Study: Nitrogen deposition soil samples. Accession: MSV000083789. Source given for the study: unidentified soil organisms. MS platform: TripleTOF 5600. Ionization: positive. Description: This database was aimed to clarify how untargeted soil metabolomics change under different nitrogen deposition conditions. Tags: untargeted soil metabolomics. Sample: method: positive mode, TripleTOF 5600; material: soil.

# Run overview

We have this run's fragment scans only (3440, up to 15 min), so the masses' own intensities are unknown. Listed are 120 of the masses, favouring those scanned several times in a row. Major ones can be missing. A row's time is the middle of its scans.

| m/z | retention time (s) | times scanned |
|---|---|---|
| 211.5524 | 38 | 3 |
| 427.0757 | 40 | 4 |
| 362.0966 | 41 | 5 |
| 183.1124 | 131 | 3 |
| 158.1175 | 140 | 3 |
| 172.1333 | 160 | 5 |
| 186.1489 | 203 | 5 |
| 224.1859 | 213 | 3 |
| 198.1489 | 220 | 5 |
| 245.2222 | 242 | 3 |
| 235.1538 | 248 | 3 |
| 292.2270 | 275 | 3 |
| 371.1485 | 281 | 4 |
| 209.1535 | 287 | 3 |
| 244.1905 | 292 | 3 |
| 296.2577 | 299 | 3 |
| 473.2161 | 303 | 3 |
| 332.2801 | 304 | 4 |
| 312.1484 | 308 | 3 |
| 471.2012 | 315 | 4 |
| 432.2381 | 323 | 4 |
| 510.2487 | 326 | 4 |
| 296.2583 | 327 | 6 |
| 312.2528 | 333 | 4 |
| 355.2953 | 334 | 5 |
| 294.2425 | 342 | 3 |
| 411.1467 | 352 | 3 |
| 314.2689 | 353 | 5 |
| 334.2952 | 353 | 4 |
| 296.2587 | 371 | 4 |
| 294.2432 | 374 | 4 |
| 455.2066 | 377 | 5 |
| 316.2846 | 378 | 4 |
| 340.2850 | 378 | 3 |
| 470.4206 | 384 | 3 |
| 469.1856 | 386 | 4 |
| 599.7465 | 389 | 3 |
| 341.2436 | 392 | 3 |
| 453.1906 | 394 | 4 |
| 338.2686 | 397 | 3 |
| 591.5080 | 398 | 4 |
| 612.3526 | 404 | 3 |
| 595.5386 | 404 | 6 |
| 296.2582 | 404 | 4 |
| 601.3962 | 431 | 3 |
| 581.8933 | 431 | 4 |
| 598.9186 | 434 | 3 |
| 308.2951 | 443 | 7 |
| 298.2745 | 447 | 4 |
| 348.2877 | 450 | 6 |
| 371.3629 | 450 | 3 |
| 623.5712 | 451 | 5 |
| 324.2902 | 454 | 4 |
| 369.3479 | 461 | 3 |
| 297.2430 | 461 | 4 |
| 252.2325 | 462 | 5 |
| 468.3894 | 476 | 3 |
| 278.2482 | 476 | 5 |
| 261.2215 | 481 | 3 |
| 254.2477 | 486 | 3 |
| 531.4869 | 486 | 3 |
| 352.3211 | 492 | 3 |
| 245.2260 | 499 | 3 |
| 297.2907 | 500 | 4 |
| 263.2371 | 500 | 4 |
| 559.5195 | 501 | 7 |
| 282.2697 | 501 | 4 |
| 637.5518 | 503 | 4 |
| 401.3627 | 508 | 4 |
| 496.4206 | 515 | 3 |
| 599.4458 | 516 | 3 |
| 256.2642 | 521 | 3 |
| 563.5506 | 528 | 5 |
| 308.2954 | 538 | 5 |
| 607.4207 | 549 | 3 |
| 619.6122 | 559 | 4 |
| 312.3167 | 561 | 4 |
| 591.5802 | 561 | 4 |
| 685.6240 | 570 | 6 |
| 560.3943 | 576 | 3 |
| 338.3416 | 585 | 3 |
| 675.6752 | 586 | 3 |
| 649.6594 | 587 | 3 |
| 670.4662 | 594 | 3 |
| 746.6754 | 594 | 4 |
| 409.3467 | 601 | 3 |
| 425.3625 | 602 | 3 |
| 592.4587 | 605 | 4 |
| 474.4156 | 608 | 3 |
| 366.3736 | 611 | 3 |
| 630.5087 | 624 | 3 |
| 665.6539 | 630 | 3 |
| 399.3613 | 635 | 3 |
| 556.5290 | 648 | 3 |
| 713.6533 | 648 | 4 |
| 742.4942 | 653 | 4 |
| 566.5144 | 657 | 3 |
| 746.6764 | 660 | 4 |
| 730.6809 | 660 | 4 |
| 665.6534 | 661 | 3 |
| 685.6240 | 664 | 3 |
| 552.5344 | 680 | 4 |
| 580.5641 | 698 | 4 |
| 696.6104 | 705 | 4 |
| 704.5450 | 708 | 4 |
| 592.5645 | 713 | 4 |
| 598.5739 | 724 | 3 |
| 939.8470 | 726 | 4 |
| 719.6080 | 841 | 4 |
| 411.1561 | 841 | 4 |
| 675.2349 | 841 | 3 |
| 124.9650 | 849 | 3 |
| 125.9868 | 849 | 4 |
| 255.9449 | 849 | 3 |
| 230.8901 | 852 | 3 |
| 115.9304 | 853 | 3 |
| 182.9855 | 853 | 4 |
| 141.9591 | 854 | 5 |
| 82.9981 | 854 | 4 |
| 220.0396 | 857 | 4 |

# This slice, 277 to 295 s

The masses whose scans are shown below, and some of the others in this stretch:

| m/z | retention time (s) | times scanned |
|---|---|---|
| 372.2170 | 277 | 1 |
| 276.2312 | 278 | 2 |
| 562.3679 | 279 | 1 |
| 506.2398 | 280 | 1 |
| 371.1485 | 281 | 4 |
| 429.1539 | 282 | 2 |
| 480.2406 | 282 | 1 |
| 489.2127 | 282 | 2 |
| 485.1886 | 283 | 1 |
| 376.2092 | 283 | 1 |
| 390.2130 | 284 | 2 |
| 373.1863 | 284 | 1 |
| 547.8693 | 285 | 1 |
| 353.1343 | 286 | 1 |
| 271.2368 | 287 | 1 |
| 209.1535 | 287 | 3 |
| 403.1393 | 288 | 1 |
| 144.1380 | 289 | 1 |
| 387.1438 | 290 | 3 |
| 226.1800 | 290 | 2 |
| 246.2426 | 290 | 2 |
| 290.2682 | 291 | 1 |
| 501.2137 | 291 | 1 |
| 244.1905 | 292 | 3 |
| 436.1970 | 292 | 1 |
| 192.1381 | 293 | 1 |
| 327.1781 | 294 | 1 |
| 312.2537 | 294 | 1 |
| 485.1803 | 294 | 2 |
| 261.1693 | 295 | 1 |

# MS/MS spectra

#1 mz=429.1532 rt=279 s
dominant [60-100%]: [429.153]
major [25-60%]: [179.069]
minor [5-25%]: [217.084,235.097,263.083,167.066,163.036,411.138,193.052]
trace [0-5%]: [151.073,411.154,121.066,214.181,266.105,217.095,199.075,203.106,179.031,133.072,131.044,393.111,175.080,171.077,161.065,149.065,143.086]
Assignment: Best ion formula, uncertain: C18H30KO9+. This ion alone may not settle the call. Estimated probability 0.60.
Peak formulas, by exact mass:
  121.066 C8H9O+
  171.077 C7H16KO2+
  179.069 C10H11O3+
  203.106 C13H15O2+
  217.084 C8H18KO4+
  235.097 C13H15O4+
  263.083 C16H16KO+
  411.138 C18H28KO8+ (loss of H2O)
  429.153 precursor

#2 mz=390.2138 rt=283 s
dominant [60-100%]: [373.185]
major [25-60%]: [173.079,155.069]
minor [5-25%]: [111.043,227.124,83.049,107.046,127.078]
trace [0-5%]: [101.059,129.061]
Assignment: Likely formula C18H28O8 ([M+NH4]+, ion C18H32NO8+). Estimated probability 0.97. Likely class: Carboxylic acids and derivatives.
Possible structures for C18H28O8 [M+NH4]+ (probability):
  0.11 O=C1CCCCC(=O)OCCOC(=O)CCCCC(=O)OCCCCO1 (in silico)
  0.89 something else
Peak formulas, by exact mass:
  83.049 C5H7O+
  101.059 C5H9O2+
  111.043 C6H7O2+
  155.069 C8H11O3+
  373.185 C18H29O8+ (loss of NH3)

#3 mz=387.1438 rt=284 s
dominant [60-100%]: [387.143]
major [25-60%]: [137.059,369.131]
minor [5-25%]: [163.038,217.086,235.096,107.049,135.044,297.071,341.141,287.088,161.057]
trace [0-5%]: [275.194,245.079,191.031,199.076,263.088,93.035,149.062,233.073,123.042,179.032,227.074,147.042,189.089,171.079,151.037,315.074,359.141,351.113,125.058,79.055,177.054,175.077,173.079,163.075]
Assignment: Likely formula C21H22O7 ([M+H]+, ion C21H23O7+). Estimated probability 0.96. Likely class: Isoflavonoids.
Peak formulas, by exact mass:
  79.055 C6H7+
  107.049 C7H7O+
  135.044 C8H7O2+
  137.059 C8H9O2+
  163.038 C9H7O3+
  163.075 C10H11O2+
  171.079 C12H11O+
  175.077 C11H11O2+
  177.054 C10H9O3+
  199.076 C13H11O2+ (loss of C8H12O5)
  217.086 C13H13O3+ (loss of C8H10O4)
  235.096 C13H15O4+ (loss of C8H8O3)
  341.141 C20H21O5+ (loss of CH2O2)
  369.131 C21H21O6+ (loss of H2O)
  387.143 precursor

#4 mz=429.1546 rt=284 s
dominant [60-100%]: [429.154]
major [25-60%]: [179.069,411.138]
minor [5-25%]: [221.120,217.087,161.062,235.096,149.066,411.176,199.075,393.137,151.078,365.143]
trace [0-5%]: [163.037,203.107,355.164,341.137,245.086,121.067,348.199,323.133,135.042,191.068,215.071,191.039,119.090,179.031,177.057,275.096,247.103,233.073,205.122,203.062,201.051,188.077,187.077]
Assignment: Best ion formula, uncertain: C23H25O8+.

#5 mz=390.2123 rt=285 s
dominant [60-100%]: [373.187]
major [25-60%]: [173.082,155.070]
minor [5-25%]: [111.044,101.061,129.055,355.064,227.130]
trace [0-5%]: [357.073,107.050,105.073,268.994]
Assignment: Likely formula C18H28O8 ([M+NH4]+, ion C18H32NO8+). Estimated probability 0.98. Likely class: Carboxylic acids and derivatives.
Possible structures for C18H28O8 [M+NH4]+ (probability):
  0.11 O=C1CCCCC(=O)OCCOC(=O)CCCCC(=O)OCCCCO1 (in silico)
  0.89 something else
Peak formulas, by exact mass:
  101.061 C5H9O2+
  111.044 C6H7O2+
  129.055 C6H9O3+
  155.070 C8H11O3+
  173.082 C8H13O4+
  373.187 C18H29O8+ (loss of NH3)

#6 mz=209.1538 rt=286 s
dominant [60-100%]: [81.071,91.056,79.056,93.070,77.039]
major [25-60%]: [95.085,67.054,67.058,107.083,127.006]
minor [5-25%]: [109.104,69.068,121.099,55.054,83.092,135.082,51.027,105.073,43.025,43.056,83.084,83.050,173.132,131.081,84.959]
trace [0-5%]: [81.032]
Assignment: Composition C13H21O2+; not identified further. This ion alone may not settle the call. Estimated probability 0.97.
Peak formulas, by exact mass:
  55.054 C4H7+ (loss of C9H14O2)
  67.054 C5H7+ (loss of C8H14O2)
  77.039 C6H5+ (loss of C7H16O2)
  79.056 C6H7+ (loss of C7H14O2)
  81.032 C5H5O+ (loss of C8H16O)
  81.071 C6H9+ (loss of C7H12O2)
  83.050 C5H7O+ (loss of C8H14O)
  93.070 C7H9+ (loss of C6H12O2)
  95.085 C7H11+ (loss of C6H10O2)
  135.082 C9H11O+ (loss of C4H10O)
  173.132 C13H17+ (loss of 2 H2O)

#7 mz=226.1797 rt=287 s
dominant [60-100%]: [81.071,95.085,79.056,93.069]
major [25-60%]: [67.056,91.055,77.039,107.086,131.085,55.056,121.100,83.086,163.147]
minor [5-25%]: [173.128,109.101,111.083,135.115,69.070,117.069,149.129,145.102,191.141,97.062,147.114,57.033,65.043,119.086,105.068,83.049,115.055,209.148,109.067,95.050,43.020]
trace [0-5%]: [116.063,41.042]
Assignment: Composition C13H24NO2+; not identified further. Estimated probability 0.99.
Peak formulas, by exact mass:
  55.056 C4H7+ (loss of C9H17NO2)
  57.033 C3H5O+ (loss of C10H19NO)
  69.070 C5H9+ (loss of C8H15NO2)
  77.039 C6H5+
  81.071 C6H9+ (loss of C7H15NO2)
  83.049 C5H7O+ (loss of C8H17NO)
  83.086 C6H11+ (loss of C7H13NO2)
  91.055 C7H7+
  93.069 C7H9+ (loss of C6H15NO2)
  95.050 C6H7O+ (loss of C7H17NO)
  95.085 C7H11+ (loss of C6H13NO2)
  107.086 C8H11+ (loss of C5H13NO2)
  109.101 C8H13+ (loss of C5H11NO2)
  115.055 C9H7+
  117.069 C9H9+
  119.086 C9H11+
  121.100 C9H13+ (loss of C4H11NO2)
  131.085 C10H11+
  145.102 C11H13+
  163.147 C12H19+ (loss of CH5NO2)

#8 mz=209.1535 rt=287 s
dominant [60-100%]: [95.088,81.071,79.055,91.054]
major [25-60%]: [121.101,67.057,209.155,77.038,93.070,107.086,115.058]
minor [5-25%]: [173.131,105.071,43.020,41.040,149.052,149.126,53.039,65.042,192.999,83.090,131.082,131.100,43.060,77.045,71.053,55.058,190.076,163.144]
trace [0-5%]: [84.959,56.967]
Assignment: Composition C13H21O2+; not identified further. Estimated probability 1.00.
Peak formulas, by exact mass:
  53.039 C4H5+ (loss of C9H16O2)
  77.038 C6H5+ (loss of C7H16O2)
  79.055 C6H7+ (loss of C7H14O2)
  81.071 C6H9+ (loss of C7H12O2)
  91.054 C7H7+ (loss of C6H14O2)
  93.070 C7H9+ (loss of C6H12O2)
  105.071 C8H9+ (loss of C5H12O2)
  107.086 C8H11+ (loss of C5H10O2)
  121.101 C9H13+ (loss of C4H8O2)
  173.131 C13H17+ (loss of 2 H2O)
  209.155 precursor

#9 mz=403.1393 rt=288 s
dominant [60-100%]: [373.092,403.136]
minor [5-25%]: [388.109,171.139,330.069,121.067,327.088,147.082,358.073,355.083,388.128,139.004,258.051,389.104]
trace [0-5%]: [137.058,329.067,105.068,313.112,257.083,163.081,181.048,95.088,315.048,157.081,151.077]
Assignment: Likely formula C21H22O8 ([M+H]+, ion C21H23O8+). Estimated probability 0.98. Likely class: Flavonoids.
Peak formulas, by exact mass:
  147.082 C10H11O+
  327.088 C18H15O6+ (loss of C3H8O2)
  329.067 C17H13O7+ (loss of C4H10O)
  355.083 C19H15O7+
  373.092 C19H17O8+ (loss of C2H6)
  403.136 precursor

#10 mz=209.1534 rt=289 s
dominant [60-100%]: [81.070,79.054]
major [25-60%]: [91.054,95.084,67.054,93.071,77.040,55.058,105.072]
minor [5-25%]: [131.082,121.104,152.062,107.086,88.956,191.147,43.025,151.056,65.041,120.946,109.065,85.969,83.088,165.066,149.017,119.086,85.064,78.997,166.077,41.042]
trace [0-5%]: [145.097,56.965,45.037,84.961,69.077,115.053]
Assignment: Composition C13H21O2+; not identified further. Estimated probability 1.00.
Peak formulas, by exact mass:
  67.054 C5H7+ (loss of C8H14O2)
  79.054 C6H7+ (loss of C7H14O2)
  81.070 C6H9+ (loss of C7H12O2)
  85.064 C5H9O+ (loss of C8H12O)
  91.054 C7H7+ (loss of C6H14O2)
  93.071 C7H9+ (loss of C6H12O2)
  95.084 C7H11+ (loss of C6H10O2)
  107.086 C8H11+ (loss of C5H10O2)
  109.065 C7H9O+ (loss of C6H12O)
  119.086 C9H11+ (loss of C4H10O2)

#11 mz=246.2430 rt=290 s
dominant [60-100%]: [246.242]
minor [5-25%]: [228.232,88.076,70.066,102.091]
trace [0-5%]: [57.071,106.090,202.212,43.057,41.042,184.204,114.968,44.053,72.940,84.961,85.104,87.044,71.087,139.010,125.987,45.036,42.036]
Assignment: Composition C14H32NO2+; not identified further. Estimated probability 1.00.
Peak formulas, by exact mass:
  57.071 C4H9+ (loss of C10H23NO2)
  87.044 C4H7O2+
  184.204 C12H26N+ (loss of C2H6O2)
  228.232 C14H30NO+ (loss of H2O)
  246.242 precursor

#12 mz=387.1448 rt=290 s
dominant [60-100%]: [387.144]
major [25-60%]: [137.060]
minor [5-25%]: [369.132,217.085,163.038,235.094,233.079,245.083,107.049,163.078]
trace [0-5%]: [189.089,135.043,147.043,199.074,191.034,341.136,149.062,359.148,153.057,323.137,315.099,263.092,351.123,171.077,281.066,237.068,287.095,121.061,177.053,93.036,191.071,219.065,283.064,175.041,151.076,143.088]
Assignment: Likely formula C21H22O7 ([M+H]+, ion C21H23O7+). Estimated probability 0.96. Likely class: Isoflavonoids.
Peak formulas, by exact mass:
  107.049 C7H7O+
  135.043 C8H7O2+
  137.060 C8H9O2+
  147.043 C9H7O2+
  163.038 C9H7O3+
  191.034 C10H7O4+ (loss of C11H16O3)
  191.071 C11H11O3+ (loss of C10H12O4)
  199.074 C13H11O2+ (loss of C8H12O5)
  217.085 C13H13O3+ (loss of C8H10O4)
  219.065 C12H11O4+ (loss of C9H12O3)
  233.079 C13H13O4+ (loss of C8H10O3)
  235.094 C13H15O4+ (loss of C8H8O3)
  245.083 C14H13O4+ (loss of C7H10O3)
  263.092 C14H15O5+ (loss of C7H8O2)
  281.066 C13H13O7+ (loss of C8H10)
  315.099 C21H15O3+
  341.136 C20H21O5+ (loss of CH2O2)
  351.123 C21H19O5+ (loss of 2 H2O)
  359.148 C20H23O6+ (loss of CO)
  369.132 C21H21O6+ (loss of H2O)
  387.144 precursor

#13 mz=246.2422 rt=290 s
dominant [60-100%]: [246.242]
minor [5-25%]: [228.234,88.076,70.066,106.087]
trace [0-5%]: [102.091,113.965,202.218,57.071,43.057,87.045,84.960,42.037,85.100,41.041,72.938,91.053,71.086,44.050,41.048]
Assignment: Composition C14H32NO2+; not identified further. Estimated probability 1.00.
Peak formulas, by exact mass:
  57.071 C4H9+ (loss of C10H23NO2)
  71.086 C5H11+ (loss of C9H21NO2)
  85.100 C6H13+ (loss of C8H19NO2)
  87.045 C4H7O2+
  202.218 C12H28NO+ (loss of C2H4O)
  228.234 C14H30NO+ (loss of H2O)
  246.242 precursor

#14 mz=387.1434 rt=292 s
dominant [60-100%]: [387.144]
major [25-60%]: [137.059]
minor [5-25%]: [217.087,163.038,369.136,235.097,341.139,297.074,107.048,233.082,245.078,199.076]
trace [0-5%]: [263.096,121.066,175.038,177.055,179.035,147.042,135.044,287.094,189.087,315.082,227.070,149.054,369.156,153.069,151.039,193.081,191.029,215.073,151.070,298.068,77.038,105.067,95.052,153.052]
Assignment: Likely formula C21H22O7 ([M+H]+, ion C21H23O7+). Estimated probability 0.95. Likely class: Isoflavonoids.
Peak formulas, by exact mass:
  77.038 C6H5+
  121.066 C8H9O+
  135.044 C8H7O2+
  137.059 C8H9O2+
  151.039 C8H7O3+
  153.069 C12H9+
  163.038 C9H7O3+
  175.038 C10H7O3+
  177.055 C10H9O3+
  179.035 C9H7O4+
  199.076 C13H11O2+ (loss of C8H12O5)
  217.087 C13H13O3+ (loss of C8H10O4)
  227.070 C14H11O3+ (loss of C7H12O4)
  233.082 C13H13O4+ (loss of C8H10O3)
  235.097 C13H15O4+ (loss of C8H8O3)
  287.094 C16H15O5+ (loss of C5H8O2)
  297.074 C17H13O5+ (loss of C4H10O2)
  341.139 C20H21O5+ (loss of CH2O2)
  369.136 C21H21O6+ (loss of H2O)
  387.144 precursor

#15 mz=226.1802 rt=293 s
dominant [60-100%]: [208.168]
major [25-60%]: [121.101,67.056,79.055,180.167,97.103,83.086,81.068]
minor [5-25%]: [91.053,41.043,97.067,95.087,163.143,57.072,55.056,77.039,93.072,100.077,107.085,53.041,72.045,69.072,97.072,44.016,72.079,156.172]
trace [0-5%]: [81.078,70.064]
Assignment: Composition C13H24NO2+; not identified further. This scan alone may not settle the call.

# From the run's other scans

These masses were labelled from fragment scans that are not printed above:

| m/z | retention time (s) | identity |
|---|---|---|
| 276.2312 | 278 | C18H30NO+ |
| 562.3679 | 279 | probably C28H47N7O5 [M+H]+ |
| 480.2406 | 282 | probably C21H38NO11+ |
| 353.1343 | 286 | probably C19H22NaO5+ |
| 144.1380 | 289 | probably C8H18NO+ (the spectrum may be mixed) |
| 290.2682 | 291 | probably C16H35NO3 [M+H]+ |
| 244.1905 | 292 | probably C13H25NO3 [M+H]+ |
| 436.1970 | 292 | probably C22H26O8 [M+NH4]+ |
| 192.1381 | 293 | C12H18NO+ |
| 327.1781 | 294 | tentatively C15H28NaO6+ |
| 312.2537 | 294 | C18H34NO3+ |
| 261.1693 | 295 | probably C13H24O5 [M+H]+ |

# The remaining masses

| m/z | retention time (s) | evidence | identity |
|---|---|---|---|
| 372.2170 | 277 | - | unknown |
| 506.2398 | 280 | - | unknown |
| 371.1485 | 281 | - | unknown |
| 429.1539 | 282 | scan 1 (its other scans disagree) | tentatively C18H30KO9+ |
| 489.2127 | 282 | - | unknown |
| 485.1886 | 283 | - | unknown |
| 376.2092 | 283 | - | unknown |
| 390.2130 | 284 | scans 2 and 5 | probably C18H28O8 [M+NH4]+ |
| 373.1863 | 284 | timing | probably [M+H]+ of the molecule that gives 390.2130 (C18H28O8) |
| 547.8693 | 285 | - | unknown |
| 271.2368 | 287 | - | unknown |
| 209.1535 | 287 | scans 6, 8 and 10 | probably C13H21O2+ |
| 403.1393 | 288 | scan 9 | probably C21H22O8 [M+H]+ |
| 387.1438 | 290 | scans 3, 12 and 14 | probably C21H22O7 [M+H]+ |
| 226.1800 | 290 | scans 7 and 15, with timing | probably [M+H-H2O]+ of the molecule that gives 244.1905 (C13H25NO3) |
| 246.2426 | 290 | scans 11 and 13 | C14H32NO2+ |
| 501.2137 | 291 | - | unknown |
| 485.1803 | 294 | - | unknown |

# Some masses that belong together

- At 284 s, 2 masses probably come from one molecule, C18H28O8: 390.2130 [M+NH4]+ and 373.1863 [M+H]+.
- At 292 s, 2 masses probably come from one molecule, C13H25NO3: 244.1905 [M+H]+ and 226.1800 [M+H-H2O]+.